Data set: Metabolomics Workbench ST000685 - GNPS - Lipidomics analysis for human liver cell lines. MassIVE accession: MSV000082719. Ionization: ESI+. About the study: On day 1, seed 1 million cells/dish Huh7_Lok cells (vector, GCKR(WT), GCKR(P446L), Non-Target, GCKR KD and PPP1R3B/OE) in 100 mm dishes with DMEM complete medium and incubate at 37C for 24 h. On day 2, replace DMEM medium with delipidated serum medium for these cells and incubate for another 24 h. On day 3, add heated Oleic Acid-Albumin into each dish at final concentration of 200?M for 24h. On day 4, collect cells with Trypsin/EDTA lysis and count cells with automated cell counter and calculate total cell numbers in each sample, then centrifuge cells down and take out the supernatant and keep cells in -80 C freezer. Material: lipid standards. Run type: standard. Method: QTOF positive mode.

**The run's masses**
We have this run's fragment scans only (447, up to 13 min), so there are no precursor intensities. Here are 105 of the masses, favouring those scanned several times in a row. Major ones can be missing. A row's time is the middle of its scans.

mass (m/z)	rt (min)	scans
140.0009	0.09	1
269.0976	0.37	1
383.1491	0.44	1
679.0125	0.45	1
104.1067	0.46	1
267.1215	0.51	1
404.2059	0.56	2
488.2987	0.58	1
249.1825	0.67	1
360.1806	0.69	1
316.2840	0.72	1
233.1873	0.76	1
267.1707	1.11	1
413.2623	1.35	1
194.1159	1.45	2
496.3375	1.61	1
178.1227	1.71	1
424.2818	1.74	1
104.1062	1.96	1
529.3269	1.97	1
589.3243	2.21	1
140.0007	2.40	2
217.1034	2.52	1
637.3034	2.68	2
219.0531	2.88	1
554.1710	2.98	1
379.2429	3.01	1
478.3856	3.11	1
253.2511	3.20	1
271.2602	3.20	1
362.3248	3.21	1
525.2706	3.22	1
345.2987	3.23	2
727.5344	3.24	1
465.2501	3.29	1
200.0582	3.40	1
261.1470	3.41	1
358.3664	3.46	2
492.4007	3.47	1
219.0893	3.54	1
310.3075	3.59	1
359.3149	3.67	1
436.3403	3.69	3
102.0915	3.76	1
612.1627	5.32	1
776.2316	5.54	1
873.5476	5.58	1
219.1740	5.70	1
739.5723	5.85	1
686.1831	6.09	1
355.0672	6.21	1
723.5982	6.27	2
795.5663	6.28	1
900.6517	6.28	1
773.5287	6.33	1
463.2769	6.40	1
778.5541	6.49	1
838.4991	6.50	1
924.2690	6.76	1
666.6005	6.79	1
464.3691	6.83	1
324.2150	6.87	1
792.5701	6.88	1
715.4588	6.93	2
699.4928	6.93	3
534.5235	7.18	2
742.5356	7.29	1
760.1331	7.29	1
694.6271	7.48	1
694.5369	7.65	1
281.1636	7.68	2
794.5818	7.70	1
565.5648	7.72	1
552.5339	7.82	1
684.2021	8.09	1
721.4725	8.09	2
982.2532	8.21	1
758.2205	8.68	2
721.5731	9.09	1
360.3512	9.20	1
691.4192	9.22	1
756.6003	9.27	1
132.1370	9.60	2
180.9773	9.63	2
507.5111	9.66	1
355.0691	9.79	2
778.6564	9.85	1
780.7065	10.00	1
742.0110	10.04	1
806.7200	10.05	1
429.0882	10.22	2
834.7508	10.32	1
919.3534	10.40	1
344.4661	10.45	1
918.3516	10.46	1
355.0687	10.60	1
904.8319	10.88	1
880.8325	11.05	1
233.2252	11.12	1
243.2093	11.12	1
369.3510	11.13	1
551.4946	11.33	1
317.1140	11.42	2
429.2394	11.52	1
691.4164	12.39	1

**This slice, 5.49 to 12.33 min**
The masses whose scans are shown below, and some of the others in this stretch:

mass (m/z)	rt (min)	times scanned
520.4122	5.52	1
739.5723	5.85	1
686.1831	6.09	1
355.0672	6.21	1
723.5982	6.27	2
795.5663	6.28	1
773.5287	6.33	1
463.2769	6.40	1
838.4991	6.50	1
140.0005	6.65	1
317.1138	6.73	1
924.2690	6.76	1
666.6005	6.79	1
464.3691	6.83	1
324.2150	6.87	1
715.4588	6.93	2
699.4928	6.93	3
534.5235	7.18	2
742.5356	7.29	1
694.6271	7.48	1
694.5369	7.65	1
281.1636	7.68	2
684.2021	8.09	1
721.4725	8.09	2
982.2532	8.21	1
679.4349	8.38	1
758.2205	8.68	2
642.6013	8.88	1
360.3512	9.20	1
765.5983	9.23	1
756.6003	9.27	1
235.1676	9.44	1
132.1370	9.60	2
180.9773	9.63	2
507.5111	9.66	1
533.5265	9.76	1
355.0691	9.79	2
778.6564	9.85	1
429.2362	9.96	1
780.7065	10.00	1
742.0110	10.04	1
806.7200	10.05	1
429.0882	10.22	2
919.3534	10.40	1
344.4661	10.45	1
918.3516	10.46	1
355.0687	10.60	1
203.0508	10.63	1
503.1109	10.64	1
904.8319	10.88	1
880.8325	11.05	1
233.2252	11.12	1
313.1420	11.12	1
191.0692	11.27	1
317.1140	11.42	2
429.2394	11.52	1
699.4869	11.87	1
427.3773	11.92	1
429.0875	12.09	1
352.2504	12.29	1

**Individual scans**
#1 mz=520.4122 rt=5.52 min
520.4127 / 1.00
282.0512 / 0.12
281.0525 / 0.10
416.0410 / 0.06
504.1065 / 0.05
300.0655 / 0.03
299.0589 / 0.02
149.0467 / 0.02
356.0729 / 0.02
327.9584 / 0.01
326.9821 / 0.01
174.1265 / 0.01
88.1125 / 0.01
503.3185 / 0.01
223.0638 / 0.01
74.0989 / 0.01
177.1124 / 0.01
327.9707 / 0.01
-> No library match. No confident formula. By mass alone: 174.1265 C12H16N+, 88.1125 C5H14N+.

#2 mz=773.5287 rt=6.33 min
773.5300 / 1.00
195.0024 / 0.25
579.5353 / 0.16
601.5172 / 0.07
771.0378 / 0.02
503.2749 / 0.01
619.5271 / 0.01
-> Tentative composition C40H79NaO10P+.

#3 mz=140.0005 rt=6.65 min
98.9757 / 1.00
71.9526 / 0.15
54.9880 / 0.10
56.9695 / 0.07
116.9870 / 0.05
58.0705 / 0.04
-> Likely inorganic or metal-containing ion.

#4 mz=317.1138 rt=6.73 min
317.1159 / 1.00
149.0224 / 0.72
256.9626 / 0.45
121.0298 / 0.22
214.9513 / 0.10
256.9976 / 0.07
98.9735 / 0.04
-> Tentatively Dibutyl phthalate, CCCCOC(=O)c1ccccc1C(=O)OCCCC or a related isomer (C16H22O4, [M+K]+).

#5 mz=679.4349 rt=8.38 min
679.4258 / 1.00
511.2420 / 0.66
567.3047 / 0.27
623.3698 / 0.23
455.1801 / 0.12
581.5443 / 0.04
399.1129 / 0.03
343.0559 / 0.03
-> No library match. Tentative formulas, best first: C38H64O8P+ 0.10. Precursor loses C4H8 to 623.3698.

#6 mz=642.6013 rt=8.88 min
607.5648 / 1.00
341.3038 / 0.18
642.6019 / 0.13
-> Tentative composition C39H80NO5+.

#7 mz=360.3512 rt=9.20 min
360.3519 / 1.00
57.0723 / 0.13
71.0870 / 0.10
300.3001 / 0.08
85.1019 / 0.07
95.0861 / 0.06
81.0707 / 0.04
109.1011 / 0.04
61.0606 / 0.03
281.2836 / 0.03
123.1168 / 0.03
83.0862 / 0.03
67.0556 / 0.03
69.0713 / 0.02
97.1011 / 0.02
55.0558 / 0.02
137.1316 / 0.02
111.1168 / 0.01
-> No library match. No confident formula. By mass alone: 123.1168 C9H15+, 109.1011 C8H13+, 97.1011 C7H13+, 95.0861 C7H11+, 83.0862 C6H11+.

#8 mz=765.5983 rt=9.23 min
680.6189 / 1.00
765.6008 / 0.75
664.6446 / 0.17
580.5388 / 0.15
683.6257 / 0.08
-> Tentative composition C47H82NaO6+. Another ion of the same compound would help confirm this. Much of the strong signal is not assigned to this ion.

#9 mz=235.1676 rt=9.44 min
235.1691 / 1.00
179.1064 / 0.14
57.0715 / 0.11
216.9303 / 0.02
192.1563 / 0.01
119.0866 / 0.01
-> Tentative composition C15H23O2+.
Candidates for C15H22O2 [M+H]+, with the chance of each:
3,5-Ditert-butyl-4-hydroxybenzaldehyde, CC(C)(C)c1cc(C=O)cc(C(C)(C)C)c1O, p=0.31
other, p=0.69

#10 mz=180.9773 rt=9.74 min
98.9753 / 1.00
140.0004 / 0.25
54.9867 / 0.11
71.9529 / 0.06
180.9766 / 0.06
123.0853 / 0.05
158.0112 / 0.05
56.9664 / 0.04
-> Likely inorganic or metal-containing ion.

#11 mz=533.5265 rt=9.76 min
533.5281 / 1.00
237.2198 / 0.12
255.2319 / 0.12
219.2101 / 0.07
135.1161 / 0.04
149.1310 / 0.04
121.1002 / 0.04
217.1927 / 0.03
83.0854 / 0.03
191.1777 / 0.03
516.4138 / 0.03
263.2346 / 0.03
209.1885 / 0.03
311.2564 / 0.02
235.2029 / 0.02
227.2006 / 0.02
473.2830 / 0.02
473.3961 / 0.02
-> Tentative composition C36H69O2+.

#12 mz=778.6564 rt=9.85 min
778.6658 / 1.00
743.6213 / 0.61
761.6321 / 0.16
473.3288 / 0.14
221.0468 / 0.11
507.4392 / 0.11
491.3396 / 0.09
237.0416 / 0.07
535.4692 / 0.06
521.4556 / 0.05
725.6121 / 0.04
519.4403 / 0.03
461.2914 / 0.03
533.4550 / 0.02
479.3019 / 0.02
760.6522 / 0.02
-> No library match. No confident formula. Precursor loses NH3 to 761.6321, H2O + NH3 to 743.6213.

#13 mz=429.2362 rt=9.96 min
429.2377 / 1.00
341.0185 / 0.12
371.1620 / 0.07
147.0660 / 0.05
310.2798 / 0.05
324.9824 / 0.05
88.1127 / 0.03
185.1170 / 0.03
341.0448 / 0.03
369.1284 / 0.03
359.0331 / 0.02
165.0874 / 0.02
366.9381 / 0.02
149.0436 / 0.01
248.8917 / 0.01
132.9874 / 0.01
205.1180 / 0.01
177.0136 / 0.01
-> Likely siloxane background ion.

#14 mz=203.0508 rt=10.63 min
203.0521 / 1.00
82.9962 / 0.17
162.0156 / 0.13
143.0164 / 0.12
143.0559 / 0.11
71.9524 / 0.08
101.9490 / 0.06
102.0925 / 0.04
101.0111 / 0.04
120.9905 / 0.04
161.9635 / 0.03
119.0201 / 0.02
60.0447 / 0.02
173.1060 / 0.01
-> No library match. No confident formula. By mass alone: 60.0447 C2H6NO+.

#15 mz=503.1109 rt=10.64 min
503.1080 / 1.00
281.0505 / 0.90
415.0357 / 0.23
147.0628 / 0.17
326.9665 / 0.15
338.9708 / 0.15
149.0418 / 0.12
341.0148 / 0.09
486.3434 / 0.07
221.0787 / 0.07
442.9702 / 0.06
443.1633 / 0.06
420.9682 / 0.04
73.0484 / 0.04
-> Likely siloxane background ion.

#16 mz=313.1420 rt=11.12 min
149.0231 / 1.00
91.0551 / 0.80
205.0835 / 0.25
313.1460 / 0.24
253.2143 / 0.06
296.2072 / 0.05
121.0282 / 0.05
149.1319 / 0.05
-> The ion is C19H21O4+. A better scan would help confirm this.

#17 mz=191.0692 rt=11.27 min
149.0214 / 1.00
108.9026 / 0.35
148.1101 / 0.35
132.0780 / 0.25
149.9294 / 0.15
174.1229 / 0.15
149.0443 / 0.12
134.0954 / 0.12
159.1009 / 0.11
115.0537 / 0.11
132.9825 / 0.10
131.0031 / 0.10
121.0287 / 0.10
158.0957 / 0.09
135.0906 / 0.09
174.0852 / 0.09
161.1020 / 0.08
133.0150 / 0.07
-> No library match. No confident formula. Precursor loses C3H6 to 149.0214. By mass alone: 115.0537 C9H7+.

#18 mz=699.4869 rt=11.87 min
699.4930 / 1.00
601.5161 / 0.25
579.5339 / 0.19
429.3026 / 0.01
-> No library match. Tentative formulas, best first: C39H73O6P2+ 0.34.

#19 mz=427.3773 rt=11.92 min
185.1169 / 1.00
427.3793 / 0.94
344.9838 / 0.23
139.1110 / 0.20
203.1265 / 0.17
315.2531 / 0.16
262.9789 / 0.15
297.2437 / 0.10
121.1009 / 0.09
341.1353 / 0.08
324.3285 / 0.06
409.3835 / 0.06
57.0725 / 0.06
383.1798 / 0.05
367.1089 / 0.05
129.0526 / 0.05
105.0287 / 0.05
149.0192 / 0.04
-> Likely formula C26H50O4 ([M+H]+, ion C26H51O4+).

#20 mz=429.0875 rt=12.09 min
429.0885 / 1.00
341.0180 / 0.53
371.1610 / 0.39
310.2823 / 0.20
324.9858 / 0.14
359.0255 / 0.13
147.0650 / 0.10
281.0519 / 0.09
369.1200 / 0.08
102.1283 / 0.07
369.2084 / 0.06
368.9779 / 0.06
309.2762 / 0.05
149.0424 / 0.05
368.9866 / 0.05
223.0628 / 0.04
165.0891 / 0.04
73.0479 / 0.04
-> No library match. No confident formula. By mass alone: 102.1283 C6H16N+.

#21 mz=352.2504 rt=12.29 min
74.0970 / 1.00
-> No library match. Tentative formulas, best first: C17H38NO4S+ 0.66. By mass alone: 74.0970 C4H12N+.

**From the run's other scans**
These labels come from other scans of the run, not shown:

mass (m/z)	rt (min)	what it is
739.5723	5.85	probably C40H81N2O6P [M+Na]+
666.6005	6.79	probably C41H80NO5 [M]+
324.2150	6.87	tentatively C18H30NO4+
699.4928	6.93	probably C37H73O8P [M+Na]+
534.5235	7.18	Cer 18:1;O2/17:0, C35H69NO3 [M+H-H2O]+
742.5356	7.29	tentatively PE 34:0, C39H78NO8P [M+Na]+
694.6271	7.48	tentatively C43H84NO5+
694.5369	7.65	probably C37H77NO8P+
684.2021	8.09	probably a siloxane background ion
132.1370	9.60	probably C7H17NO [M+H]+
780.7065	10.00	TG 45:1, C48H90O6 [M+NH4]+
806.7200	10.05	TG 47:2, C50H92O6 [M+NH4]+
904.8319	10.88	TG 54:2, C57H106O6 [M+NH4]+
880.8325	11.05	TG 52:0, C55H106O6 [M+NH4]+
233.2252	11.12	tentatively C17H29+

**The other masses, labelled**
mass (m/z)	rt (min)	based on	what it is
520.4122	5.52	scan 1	no label
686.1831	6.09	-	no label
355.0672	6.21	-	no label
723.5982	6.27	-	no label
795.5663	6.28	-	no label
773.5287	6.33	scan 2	tentatively C40H79NaO10P+
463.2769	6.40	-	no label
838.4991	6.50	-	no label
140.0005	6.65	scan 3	probably an inorganic or metal-containing ion
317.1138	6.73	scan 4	tentatively Dibutyl phthalate or an isomer, C16H22O4 [M+K]+, usually a lab contaminant
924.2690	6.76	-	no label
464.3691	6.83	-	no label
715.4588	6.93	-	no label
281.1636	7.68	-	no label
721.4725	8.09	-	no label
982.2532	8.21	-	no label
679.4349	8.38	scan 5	no label
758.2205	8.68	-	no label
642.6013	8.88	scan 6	tentatively C39H80NO5+
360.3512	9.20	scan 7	no label
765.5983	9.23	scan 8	tentatively C47H82NaO6+ (the spectrum may be mixed)
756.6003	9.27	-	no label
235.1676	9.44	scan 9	tentatively C15H23O2+
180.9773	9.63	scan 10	probably an inorganic or metal-containing ion
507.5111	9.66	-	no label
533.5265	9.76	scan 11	tentatively C36H69O2+
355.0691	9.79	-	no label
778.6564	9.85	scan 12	no label
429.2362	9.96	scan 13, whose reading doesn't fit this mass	no label
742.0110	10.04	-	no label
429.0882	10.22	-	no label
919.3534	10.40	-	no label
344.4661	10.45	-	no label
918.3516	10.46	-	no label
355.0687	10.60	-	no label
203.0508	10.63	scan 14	no label
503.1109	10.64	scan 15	probably a siloxane background ion
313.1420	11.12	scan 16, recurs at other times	probably C19H21O4+ (perhaps background, or a peak's tail)
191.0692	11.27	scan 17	no label
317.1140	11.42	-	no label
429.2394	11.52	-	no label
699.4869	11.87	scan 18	no label
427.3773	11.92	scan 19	probably C26H50O4 [M+H]+
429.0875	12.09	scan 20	no label
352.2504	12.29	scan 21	no label